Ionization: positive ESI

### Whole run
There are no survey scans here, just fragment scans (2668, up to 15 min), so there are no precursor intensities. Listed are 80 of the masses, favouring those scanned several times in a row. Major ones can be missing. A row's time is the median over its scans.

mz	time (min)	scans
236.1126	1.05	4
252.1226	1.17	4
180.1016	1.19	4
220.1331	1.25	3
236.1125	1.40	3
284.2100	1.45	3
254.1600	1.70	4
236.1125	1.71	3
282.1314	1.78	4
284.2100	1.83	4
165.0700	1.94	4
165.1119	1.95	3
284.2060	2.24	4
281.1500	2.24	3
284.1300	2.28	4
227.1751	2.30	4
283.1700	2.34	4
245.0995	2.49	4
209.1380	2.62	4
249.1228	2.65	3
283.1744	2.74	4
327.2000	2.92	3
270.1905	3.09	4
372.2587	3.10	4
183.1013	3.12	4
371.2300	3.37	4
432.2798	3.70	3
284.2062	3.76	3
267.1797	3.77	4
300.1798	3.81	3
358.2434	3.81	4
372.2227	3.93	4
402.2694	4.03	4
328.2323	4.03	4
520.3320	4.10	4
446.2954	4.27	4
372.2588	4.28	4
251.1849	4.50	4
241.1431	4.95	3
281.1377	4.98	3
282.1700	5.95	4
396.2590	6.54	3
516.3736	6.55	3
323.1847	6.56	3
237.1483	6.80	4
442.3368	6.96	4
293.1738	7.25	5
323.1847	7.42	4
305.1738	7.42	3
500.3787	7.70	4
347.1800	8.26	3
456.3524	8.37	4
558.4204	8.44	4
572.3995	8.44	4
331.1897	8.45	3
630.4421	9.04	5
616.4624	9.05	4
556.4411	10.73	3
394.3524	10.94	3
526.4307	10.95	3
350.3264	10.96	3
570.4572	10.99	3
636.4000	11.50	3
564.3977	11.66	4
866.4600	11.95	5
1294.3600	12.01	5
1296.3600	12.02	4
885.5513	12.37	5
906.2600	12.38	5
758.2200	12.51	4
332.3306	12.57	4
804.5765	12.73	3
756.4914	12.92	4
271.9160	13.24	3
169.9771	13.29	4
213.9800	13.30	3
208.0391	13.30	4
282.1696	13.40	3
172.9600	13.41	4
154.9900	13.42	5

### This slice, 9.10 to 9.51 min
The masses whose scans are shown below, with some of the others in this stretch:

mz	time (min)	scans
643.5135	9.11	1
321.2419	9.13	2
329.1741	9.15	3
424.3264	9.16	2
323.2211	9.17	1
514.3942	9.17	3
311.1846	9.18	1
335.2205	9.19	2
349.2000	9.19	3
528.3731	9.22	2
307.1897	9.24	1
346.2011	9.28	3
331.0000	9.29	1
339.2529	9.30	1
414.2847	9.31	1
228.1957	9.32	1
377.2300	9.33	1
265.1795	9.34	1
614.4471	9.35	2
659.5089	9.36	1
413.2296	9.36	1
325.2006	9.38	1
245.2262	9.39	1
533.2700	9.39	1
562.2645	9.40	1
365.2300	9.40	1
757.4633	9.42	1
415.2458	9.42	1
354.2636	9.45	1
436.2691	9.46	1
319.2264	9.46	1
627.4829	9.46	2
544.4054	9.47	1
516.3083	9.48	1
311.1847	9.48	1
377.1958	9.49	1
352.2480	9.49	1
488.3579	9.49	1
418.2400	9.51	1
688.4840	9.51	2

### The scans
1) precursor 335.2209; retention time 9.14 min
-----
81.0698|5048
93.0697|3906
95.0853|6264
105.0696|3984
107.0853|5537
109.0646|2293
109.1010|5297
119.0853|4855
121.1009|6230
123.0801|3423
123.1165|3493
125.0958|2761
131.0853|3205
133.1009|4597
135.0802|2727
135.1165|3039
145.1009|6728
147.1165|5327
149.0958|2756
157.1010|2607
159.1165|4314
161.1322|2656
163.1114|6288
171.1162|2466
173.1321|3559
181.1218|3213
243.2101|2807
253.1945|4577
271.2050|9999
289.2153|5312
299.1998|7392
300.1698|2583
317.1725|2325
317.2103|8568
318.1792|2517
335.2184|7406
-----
[M+H]+ of C20H30O4; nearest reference C=CC1(C)CC(O)C2(CCC3C(C)(C(=O)O)CCCC3(C)C2=O)C1, or a close isomer. Class: Organooxygen compounds.
Fragment ions:
- m/z 105.0696 C8H9+
- m/z 107.0853 C8H11+
- m/z 109.1010 C8H13+
- m/z 119.0853 C9H11+
- m/z 123.0801 C8H11O+
- m/z 123.1165 C9H15+
- m/z 125.0958 C8H13O+
- m/z 131.0853 C10H11+
- m/z 135.1165 C10H15+
- m/z 147.1165 C11H15+
- m/z 157.1010 C12H13+
- m/z 159.1165 C12H15+
- m/z 161.1322 C12H17+
- m/z 163.1114 C11H15O+
- m/z 171.1162 C13H15+
- m/z 173.1321 C13H17+
- m/z 243.2101 C18H27+ loss of C2H4O4
- m/z 253.1945 C19H25+
- m/z 271.2050 C19H27O+ loss of CH2O2 + H2O
- m/z 289.2153 C19H29O2+ loss of CH2O2
- m/z 299.1998 C20H27O2+ loss of 2 H2O
- m/z 317.2103 C20H29O3+ loss of H2O
- m/z 335.2184 C20H31O4+ precursor

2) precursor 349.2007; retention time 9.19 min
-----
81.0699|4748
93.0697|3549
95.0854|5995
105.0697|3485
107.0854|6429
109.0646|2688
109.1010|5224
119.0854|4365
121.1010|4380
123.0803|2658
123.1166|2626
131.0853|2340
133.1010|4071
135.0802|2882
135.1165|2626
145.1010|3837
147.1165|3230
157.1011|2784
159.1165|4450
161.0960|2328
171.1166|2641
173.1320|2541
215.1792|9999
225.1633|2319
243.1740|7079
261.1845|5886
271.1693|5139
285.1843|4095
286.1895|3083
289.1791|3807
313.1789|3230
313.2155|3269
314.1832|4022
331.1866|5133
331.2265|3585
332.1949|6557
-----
Mass differences fit 2 H2O to 313.1789, C2H4O2 to 289.1791, CH2O2 + H2O to 285.1843. Fragments with one fitting formula: 173.1320 C13H17+, 171.1166 C13H15+, 159.1165 C12H15+, 157.1011 C12H13+, 147.1165 C11H15+, 135.1165 C10H15+, 135.0802 C9H11O+, 131.0853 C10H11+, 123.1166 C9H15+, 123.0803 C8H11O+, 119.0854 C9H11+, 109.1010 C8H13+, 109.0646 C7H9O+, 107.0854 C8H11+, 105.0697 C8H9+, 95.0854 C7H11+, 93.0697 C7H9+, 81.0699 C6H9+.

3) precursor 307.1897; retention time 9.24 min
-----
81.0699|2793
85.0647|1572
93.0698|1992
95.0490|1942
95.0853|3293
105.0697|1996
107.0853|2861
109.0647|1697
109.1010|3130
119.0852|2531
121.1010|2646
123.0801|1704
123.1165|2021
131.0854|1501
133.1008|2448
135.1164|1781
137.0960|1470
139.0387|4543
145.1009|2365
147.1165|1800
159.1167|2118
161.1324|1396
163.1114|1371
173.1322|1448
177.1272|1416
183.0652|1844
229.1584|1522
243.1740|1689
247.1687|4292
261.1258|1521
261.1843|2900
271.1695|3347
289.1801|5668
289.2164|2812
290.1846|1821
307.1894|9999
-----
Ion formula C18H27O4+; adduct and structure open.
Fragment ions:
- m/z 81.0699 C6H9+
- m/z 85.0647 C5H9O+
- m/z 93.0698 C7H9+
- m/z 95.0490 C6H7O+
- m/z 95.0853 C7H11+
- m/z 105.0697 C8H9+
- m/z 107.0853 C8H11+
- m/z 109.0647 C7H9O+
- m/z 109.1010 C8H13+
- m/z 119.0852 C9H11+
- m/z 123.0801 C8H11O+
- m/z 123.1165 C9H15+
- m/z 131.0854 C10H11+
- m/z 135.1164 C10H15+
- m/z 137.0960 C9H13O+
- m/z 139.0387 C7H7O3+
- m/z 147.1165 C11H15+
- m/z 159.1167 C12H15+
- m/z 161.1324 C12H17+
- m/z 163.1114 C11H15O+
- m/z 173.1322 C13H17+
- m/z 177.1272 C12H17O+
- m/z 183.0652 C9H11O4+
- m/z 229.1584 C16H21O+ loss of C2H6O3
- m/z 243.1740 C17H23O+ loss of CH2O2 + H2O
- m/z 247.1687 C16H23O2+ loss of C2H4O2
- m/z 261.1843 C17H25O2+ loss of CH2O2
- m/z 271.1695 C18H23O2+ loss of 2 H2O
- m/z 289.1801 C18H25O3+ loss of H2O
- m/z 307.1894 C18H27O4+ precursor

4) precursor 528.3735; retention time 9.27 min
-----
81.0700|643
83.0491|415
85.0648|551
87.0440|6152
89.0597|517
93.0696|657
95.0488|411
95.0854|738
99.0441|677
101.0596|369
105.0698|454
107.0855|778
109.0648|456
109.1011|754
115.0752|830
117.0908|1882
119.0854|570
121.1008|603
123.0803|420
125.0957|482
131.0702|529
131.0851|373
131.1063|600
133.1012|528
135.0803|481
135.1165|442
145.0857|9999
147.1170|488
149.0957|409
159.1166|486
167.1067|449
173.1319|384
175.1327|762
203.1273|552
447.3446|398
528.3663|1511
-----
Likely formula C25H50O10 ([M+NH4]+, ion C25H54NO10+).
Fragment ions:
- m/z 81.0700 C6H9+
- m/z 83.0491 C5H7O+
- m/z 85.0648 C5H9O+
- m/z 87.0440 C4H7O2+
- m/z 89.0597 C4H9O2+
- m/z 93.0696 C7H9+
- m/z 95.0488 C6H7O+
- m/z 95.0854 C7H11+
- m/z 99.0441 C5H7O2+
- m/z 105.0698 C8H9+
- m/z 107.0855 C8H11+
- m/z 109.0648 C7H9O+
- m/z 109.1011 C8H13+
- m/z 115.0752 C6H11O2+
- m/z 117.0908 C6H13O2+
- m/z 119.0854 C9H11+
- m/z 123.0803 C8H11O+
- m/z 125.0957 C8H13O+
- m/z 131.0702 C6H11O3+
- m/z 131.1063 C7H15O2+
- m/z 135.0803 C9H11O+
- m/z 135.1165 C10H15+
- m/z 147.1170 C11H15+
- m/z 149.0957 C10H13O+
- m/z 159.1166 C12H15+
- m/z 167.1067 C10H15O2+
- m/z 175.1327 C9H19O3+
- m/z 203.1273 C10H19O4+

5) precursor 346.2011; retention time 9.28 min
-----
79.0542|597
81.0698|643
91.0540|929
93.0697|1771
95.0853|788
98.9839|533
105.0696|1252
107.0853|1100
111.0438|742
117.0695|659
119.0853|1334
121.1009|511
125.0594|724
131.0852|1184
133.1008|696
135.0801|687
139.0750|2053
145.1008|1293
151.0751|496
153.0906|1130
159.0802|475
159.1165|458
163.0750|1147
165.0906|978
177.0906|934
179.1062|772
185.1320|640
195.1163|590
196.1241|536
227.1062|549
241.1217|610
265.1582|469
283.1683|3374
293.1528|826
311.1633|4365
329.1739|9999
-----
Likely formula C20H24O4 ([M+NH4]+, ion C20H28NO4+).
Chance of each structure for C20H24O4 [M+NH4]+:
- CC1CCC2=C(C(=O)OC2)C2C=CC2C1(C)CCC1=CCOC1=O (10%)
- Crocetin, CC(C=CC=C(C)C(=O)O)=CC=CC=C(C)C=CC=C(C)C(=O)O (8%)
- not listed (82%)
Fragment ions:
- m/z 79.0542 C6H7+
- m/z 81.0698 C6H9+
- m/z 91.0540 C7H7+
- m/z 93.0697 C7H9+
- m/z 95.0853 C7H11+
- m/z 105.0696 C8H9+
- m/z 107.0853 C8H11+
- m/z 111.0438 C6H7O2+
- m/z 117.0695 C9H9+
- m/z 119.0853 C9H11+
- m/z 125.0594 C7H9O2+
- m/z 131.0852 C10H11+
- m/z 135.0801 C9H11O+
- m/z 139.0750 C8H11O2+
- m/z 151.0751 C9H11O2+
- m/z 153.0906 C9H13O2+
- m/z 159.0802 C11H11O+
- m/z 159.1165 C12H15+
- m/z 163.0750 C10H11O2+
- m/z 165.0906 C10H13O2+
- m/z 177.0906 C11H13O2+
- m/z 179.1062 C11H15O2+
- m/z 185.1320 C14H17+
- m/z 195.1163 C15H15+
- m/z 227.1062 C15H15O2+
- m/z 241.1217 C16H17O2+
- m/z 265.1582 C19H21O+
- m/z 283.1683 C19H23O2+ loss of CH5NO2
- m/z 293.1528 C20H21O2+ loss of 2 H2O + NH3
- m/z 311.1633 C20H23O3+ loss of H2O + NH3
- m/z 329.1739 C20H25O4+ loss of NH3

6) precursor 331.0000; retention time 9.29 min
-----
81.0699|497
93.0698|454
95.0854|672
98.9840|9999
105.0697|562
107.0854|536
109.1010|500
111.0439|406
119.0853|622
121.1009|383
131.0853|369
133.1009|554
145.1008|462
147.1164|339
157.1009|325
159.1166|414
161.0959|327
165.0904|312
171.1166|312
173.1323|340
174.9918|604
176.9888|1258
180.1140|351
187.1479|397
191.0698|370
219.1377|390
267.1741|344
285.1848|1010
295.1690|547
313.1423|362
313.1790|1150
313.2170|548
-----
Fragments with one fitting formula: 119.0853 C9H11+, 107.0854 C8H11+, 105.0697 C8H9+, 95.0854 C7H11+.

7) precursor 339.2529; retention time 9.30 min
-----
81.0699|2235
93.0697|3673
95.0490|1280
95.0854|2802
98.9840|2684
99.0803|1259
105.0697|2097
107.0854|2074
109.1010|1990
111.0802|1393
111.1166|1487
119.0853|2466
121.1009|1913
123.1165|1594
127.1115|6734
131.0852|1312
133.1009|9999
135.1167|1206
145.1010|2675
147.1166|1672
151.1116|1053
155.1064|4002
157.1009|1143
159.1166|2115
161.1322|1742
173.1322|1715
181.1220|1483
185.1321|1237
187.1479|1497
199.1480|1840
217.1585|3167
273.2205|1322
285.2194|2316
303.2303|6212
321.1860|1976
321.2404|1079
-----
Ion formula C20H35O4+; adduct and structure open.
Fragment ions:
- m/z 81.0699 C6H9+
- m/z 93.0697 C7H9+
- m/z 95.0490 C6H7O+
- m/z 95.0854 C7H11+
- m/z 99.0803 C6H11O+
- m/z 105.0697 C8H9+
- m/z 107.0854 C8H11+
- m/z 109.1010 C8H13+
- m/z 111.0802 C7H11O+
- m/z 111.1166 C8H15+
- m/z 119.0853 C9H11+
- m/z 123.1165 C9H15+
- m/z 127.1115 C8H15O+
- m/z 131.0852 C10H11+
- m/z 135.1167 C10H15+
- m/z 147.1166 C11H15+
- m/z 151.1116 C10H15O+
- m/z 155.1064 C9H15O2+
- m/z 157.1009 C12H13+
- m/z 159.1166 C12H15+
- m/z 161.1322 C12H17+
- m/z 173.1322 C13H17+
- m/z 181.1220 C11H17O2+
- m/z 185.1321 C14H17+
- m/z 273.2205 C19H29O+
- m/z 303.2303 C20H31O2+ loss of 2 H2O

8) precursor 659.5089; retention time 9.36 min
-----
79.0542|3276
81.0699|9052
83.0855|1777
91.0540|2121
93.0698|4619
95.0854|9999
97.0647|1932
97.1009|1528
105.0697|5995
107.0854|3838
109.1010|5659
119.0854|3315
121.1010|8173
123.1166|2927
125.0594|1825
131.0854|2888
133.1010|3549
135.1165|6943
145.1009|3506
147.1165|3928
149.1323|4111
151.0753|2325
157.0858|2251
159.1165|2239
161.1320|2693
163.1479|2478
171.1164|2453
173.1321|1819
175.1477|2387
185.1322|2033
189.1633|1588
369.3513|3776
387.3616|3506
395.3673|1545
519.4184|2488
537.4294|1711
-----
Best ion formula, uncertain: C37H71O9+. This ion alone may not settle the call.
Fragment ions:
- m/z 79.0542 C6H7+
- m/z 81.0699 C6H9+
- m/z 83.0855 C6H11+
- m/z 91.0540 C7H7+
- m/z 93.0698 C7H9+
- m/z 95.0854 C7H11+
- m/z 97.0647 C6H9O+
- m/z 97.1009 C7H13+
- m/z 105.0697 C8H9+
- m/z 107.0854 C8H11+
- m/z 109.1010 C8H13+
- m/z 119.0854 C9H11+
- m/z 123.1166 C9H15+
- m/z 125.0594 C7H9O2+
- m/z 131.0854 C10H11+
- m/z 135.1165 C10H15+
- m/z 147.1165 C11H15+
- m/z 149.1323 C11H17+
- m/z 151.0753 C9H11O2+
- m/z 157.0858 C8H13O3+
- m/z 159.1165 C12H15+
- m/z 161.1320 C12H17+
- m/z 163.1479 C12H19+
- m/z 171.1164 C13H15+
- m/z 173.1321 C13H17+
- m/z 175.1477 C13H19+
- m/z 185.1322 C14H17+
- m/z 189.1633 C14H21+

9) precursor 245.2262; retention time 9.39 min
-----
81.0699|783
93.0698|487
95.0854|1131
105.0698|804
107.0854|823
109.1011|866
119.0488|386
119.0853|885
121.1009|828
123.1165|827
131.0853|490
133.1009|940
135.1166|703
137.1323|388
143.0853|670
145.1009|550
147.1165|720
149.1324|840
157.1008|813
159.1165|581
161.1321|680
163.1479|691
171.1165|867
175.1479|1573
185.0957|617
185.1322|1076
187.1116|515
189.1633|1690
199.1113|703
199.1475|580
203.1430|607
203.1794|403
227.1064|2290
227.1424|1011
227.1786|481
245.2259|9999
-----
Ion formula C18H29+; adduct and structure open.
Fragment ions:
- m/z 81.0699 C6H9+
- m/z 93.0698 C7H9+
- m/z 95.0854 C7H11+
- m/z 105.0698 C8H9+
- m/z 107.0854 C8H11+
- m/z 109.1011 C8H13+
- m/z 119.0853 C9H11+
- m/z 123.1165 C9H15+
- m/z 131.0853 C10H11+
- m/z 135.1166 C10H15+
- m/z 137.1323 C10H17+
- m/z 147.1165 C11H15+ loss of C7H14
- m/z 149.1324 C11H17+ loss of C7H12
- m/z 159.1165 C12H15+ loss of C6H14
- m/z 161.1321 C12H17+ loss of C6H12
- m/z 163.1479 C12H19+ loss of C6H10
- m/z 175.1479 C13H19+ loss of C5H10
- m/z 189.1633 C14H21+ loss of C4H8
- m/z 203.1794 C15H23+ loss of C3H6
- m/z 245.2259 C18H29+ precursor

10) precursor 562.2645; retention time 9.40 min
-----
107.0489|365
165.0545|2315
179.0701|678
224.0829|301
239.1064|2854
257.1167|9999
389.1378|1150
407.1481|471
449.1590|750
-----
Best ion formula, uncertain: C29H40NO10+.
Fragment ions:
- m/z 165.0545 C9H9O3+
- m/z 179.0701 C10H11O3+
- m/z 239.1064 C16H15O2+
- m/z 257.1167 C16H17O3+
- m/z 449.1590 C26H25O7+

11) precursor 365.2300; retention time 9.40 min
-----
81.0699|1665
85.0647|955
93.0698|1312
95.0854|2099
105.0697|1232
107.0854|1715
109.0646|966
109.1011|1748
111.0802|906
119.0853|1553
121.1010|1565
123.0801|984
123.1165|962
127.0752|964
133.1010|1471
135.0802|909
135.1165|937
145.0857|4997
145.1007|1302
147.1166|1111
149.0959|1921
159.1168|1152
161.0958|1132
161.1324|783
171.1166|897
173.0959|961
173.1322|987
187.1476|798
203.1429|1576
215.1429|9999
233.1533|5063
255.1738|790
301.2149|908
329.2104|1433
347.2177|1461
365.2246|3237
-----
Likely formula C21H32O5 ([M+H]+, ion C21H33O5+).
Fragment ions:
- m/z 81.0699 C6H9+
- m/z 85.0647 C5H9O+
- m/z 93.0698 C7H9+
- m/z 95.0854 C7H11+
- m/z 105.0697 C8H9+
- m/z 107.0854 C8H11+
- m/z 109.0646 C7H9O+
- m/z 109.1011 C8H13+
- m/z 111.0802 C7H11O+
- m/z 119.0853 C9H11+
- m/z 123.0801 C8H11O+
- m/z 123.1165 C9H15+
- m/z 127.0752 C7H11O2+
- m/z 135.0802 C9H11O+
- m/z 135.1165 C10H15+
- m/z 147.1166 C11H15+
- m/z 149.0959 C10H13O+
- m/z 159.1168 C12H15+
- m/z 161.0958 C11H13O+
- m/z 161.1324 C12H17+
- m/z 171.1166 C13H15+
- m/z 173.0959 C12H13O+
- m/z 173.1322 C13H17+
- m/z 187.1476 C14H19+
- m/z 203.1429 C14H19O+
- m/z 215.1429 C15H19O+
- m/z 233.1533 C15H21O2+
- m/z 255.1738 C18H23O+
- m/z 301.2149 C20H29O2+ loss of CH2O2 + H2O
- m/z 329.2104 C21H29O3+ loss of 2 H2O

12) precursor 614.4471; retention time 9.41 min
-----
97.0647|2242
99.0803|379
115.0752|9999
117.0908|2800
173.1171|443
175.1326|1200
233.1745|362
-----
Likely formula C30H60O11 ([M+NH4]+, ion C30H64NO11+). Likely class: Organooxygen compounds.
Chance of each structure for C30H60O11 [M+NH4]+:
- CC(O)COC(C)COC(C)COC(C)COC(C)COC(C)COC(C)COC(C)COC(C)COCC1CO1 (in silico) (14%)
- CC(CO)OCC(C)OCC(C)OCC(C)OCC(C)OCC(C)OCC(C)OCC(C)OCC(C)OCC1CO1 (in silico) (3%)
- not listed (83%)
Fragment ions:
- m/z 97.0647 C6H9O+
- m/z 115.0752 C6H11O2+
- m/z 117.0908 C6H13O2+
- m/z 173.1171 C9H17O3+
- m/z 175.1326 C9H19O3+

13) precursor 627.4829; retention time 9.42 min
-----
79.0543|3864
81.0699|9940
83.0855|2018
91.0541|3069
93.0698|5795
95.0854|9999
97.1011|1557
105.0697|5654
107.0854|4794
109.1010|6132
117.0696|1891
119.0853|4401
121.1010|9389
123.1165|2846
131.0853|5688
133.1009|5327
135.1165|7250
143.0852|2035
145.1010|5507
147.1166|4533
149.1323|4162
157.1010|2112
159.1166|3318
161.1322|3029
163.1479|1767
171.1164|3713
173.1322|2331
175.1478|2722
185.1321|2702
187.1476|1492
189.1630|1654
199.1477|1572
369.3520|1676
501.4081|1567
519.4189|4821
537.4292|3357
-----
Likely formula C36H66O8 ([M+H]+, ion C36H67O8+).
Fragment ions:
- m/z 79.0543 C6H7+
- m/z 81.0699 C6H9+
- m/z 83.0855 C6H11+
- m/z 91.0541 C7H7+
- m/z 93.0698 C7H9+
- m/z 95.0854 C7H11+
- m/z 97.1011 C7H13+
- m/z 105.0697 C8H9+
- m/z 107.0854 C8H11+
- m/z 109.1010 C8H13+
- m/z 117.0696 C9H9+
- m/z 119.0853 C9H11+
- m/z 123.1165 C9H15+
- m/z 131.0853 C10H11+
- m/z 135.1165 C10H15+
- m/z 143.0852 C11H11+
- m/z 147.1166 C11H15+
- m/z 149.1323 C11H17+
- m/z 157.1010 C12H13+
- m/z 159.1166 C12H15+
- m/z 161.1322 C12H17+
- m/z 163.1479 C12H19+
- m/z 171.1164 C13H15+
- m/z 173.1322 C13H17+
- m/z 175.1478 C13H19+
- m/z 185.1321 C14H17+
- m/z 187.1476 C14H19+
- m/z 189.1630 C14H21+
- m/z 199.1477 C15H19+
- m/z 537.4292 C36H57O3+

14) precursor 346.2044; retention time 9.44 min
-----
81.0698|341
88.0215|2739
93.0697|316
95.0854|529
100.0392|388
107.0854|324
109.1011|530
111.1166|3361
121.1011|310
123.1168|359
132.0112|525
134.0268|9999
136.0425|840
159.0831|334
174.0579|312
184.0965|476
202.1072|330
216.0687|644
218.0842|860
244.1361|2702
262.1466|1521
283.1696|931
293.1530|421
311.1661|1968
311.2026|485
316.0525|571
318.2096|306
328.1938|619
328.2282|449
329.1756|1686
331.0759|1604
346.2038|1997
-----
Likely formula C17H31NO4S ([M+H]+, ion C17H32NO4S+). Likely class: Carboxylic acids and derivatives.
Fragment ions:
- m/z 88.0215 C3H6NS+
- m/z 95.0854 C7H11+
- m/z 109.1011 C8H13+
- m/z 111.1166 C8H15+
- m/z 132.0112 C4H6NO2S+
- m/z 134.0268 C4H8NO2S+
- m/z 136.0425 C4H10NO2S+
- m/z 184.0965 C9H14NO3+
- m/z 216.0687 C9H14NO3S+
- m/z 218.0842 C9H16NO3S+
- m/z 244.1361 C12H22NO2S+
- m/z 262.1466 C12H24NO3S+ loss of C5H8O
- m/z 311.1661 C17H27O3S+ loss of H2O + NH3
- m/z 328.1938 C17H30NO3S+ loss of H2O
- m/z 346.2038 C17H32NO4S+ precursor

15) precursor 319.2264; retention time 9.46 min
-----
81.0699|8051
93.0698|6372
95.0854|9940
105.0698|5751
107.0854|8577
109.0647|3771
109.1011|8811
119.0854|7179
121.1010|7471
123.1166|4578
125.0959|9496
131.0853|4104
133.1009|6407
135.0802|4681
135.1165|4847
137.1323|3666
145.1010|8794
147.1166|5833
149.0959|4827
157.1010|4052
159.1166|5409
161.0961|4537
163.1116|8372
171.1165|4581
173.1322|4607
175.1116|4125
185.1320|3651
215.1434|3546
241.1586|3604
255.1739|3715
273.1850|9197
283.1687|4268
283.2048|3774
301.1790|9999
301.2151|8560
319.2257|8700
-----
Likely formula C20H30O3 ([M+H]+, ion C20H31O3+).
Chance of each structure for C20H30O3 [M+H]+:
- Steviol, C=C1CC23CCC4C(C)(C(=O)O)CCCC4(C)C2CCC1(O)C3 (8%)
- CC1=CC(=O)C(=O)C(C)CC(CO)C(C)CC2C=C(C)C2CC1 (5%)
- not listed (87%)
Fragment ions:
- m/z 81.0699 C6H9+
- m/z 93.0698 C7H9+
- m/z 95.0854 C7H11+
- m/z 105.0698 C8H9+
- m/z 107.0854 C8H11+
- m/z 109.0647 C7H9O+
- m/z 109.1011 C8H13+
- m/z 119.0854 C9H11+
- m/z 123.1166 C9H15+
- m/z 125.0959 C8H13O+
- m/z 131.0853 C10H11+
- m/z 135.0802 C9H11O+
- m/z 135.1165 C10H15+
- m/z 137.1323 C10H17+
- m/z 147.1166 C11H15+
- m/z 149.0959 C10H13O+
- m/z 157.1010 C12H13+
- m/z 159.1166 C12H15+
- m/z 161.0961 C11H13O+
- m/z 163.1116 C11H15O+
- m/z 171.1165 C13H15+
- m/z 173.1322 C13H17+
- m/z 175.1116 C12H15O+
- m/z 185.1320 C14H17+
- m/z 215.1434 C15H19O+
- m/z 241.1586 C17H21O+
- m/z 255.1739 C18H23O+
- m/z 273.1850 C18H25O2+ loss of C2H6O
- m/z 283.2048 C20H27O+ loss of 2 H2O
- m/z 301.2151 C20H29O2+ loss of H2O
- m/z 319.2257 C20H31O3+ precursor

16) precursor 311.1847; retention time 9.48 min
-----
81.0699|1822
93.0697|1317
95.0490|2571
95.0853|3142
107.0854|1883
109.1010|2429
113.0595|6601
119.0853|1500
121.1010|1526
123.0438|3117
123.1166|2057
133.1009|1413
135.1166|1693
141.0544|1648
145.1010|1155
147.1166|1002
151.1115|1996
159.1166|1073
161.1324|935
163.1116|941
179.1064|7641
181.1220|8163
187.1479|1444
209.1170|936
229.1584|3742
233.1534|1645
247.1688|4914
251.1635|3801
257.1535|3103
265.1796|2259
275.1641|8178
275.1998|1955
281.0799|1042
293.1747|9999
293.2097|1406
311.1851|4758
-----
Ion formula C17H27O5+; adduct and structure open.
Fragment ions:
- m/z 81.0699 C6H9+
- m/z 93.0697 C7H9+
- m/z 95.0490 C6H7O+
- m/z 95.0853 C7H11+
- m/z 107.0854 C8H11+
- m/z 109.1010 C8H13+
- m/z 113.0595 C6H9O2+
- m/z 119.0853 C9H11+
- m/z 123.0438 C7H7O2+
- m/z 123.1166 C9H15+
- m/z 135.1166 C10H15+
- m/z 141.0544 C7H9O3+
- m/z 147.1166 C11H15+
- m/z 151.1115 C10H15O+
- m/z 159.1166 C12H15+
- m/z 161.1324 C12H17+
- m/z 163.1116 C11H15O+
- m/z 179.1064 C11H15O2+
- m/z 181.1220 C11H17O2+
- m/z 187.1479 C14H19+
- m/z 209.1170 C12H17O3+
- m/z 229.1584 C16H21O+
- m/z 233.1534 C15H21O2+ loss of C2H6O3
- m/z 247.1688 C16H23O2+ loss of CH2O2 + H2O
- m/z 251.1635 C15H23O3+ loss of C2H4O2
- m/z 257.1535 C17H21O2+ loss of 3 H2O
- m/z 265.1796 C16H25O3+ loss of CH2O2
- m/z 275.1641 C17H23O3+ loss of 2 H2O
- m/z 293.1747 C17H25O4+ loss of H2O
- m/z 311.1851 C17H27O5+ precursor

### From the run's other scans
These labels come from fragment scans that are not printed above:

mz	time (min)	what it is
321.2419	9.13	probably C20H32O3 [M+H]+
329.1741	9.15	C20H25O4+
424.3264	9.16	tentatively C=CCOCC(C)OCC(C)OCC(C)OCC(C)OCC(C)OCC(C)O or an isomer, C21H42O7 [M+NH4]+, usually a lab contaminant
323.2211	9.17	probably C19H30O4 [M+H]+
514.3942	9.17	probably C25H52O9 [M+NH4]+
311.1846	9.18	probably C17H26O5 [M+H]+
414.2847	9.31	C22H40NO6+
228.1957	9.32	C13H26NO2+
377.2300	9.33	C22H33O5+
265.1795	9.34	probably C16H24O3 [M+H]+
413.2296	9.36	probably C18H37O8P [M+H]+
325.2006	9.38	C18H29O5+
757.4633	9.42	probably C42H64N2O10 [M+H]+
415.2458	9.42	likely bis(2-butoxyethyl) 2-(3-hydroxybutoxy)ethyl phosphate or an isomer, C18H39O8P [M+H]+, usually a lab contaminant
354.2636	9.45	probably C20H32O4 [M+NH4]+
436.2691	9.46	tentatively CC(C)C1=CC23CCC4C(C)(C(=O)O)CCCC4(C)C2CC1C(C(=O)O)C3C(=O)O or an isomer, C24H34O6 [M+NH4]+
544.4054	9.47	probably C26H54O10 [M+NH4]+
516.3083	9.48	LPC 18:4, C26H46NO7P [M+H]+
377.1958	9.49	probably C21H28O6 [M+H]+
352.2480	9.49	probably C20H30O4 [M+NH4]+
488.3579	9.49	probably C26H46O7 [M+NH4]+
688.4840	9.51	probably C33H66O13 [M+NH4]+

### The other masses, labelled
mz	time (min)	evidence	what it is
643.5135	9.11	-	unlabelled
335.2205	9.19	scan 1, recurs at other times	tentatively C=CC1(C)CC(O)C2(CCC3C(C)(C(=O)O)CCCC3(C)C2=O)C1 or an isomer, C20H30O4 [M+H]+ (perhaps background, or a peak's tail)
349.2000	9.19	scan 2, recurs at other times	unlabelled (perhaps background, or a peak's tail)
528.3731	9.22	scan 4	probably C25H50O10 [M+NH4]+
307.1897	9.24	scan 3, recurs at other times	C18H27O4+ (perhaps background, or a peak's tail)
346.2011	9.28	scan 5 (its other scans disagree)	probably C20H24O4 [M+NH4]+
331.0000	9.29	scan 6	unlabelled
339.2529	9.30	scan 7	C20H35O4+
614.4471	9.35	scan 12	probably C30H60O11 [M+NH4]+
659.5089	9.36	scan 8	tentatively C37H71O9+
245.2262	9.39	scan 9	C18H29+
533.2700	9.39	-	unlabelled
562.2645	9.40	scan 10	tentatively C29H40NO10+
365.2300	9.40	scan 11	probably C21H32O5 [M+H]+
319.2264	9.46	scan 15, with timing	probably [M+H-H2O]+ of the molecule that gives 354.2636 (C20H32O4)
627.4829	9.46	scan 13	probably C36H66O8 [M+H]+
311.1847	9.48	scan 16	C17H27O5+
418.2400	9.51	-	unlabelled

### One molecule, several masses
- At 9.45 min, 2 masses probably come from one molecule, C20H32O4: 354.2636 [M+NH4]+ and 319.2264 [M+H-H2O]+.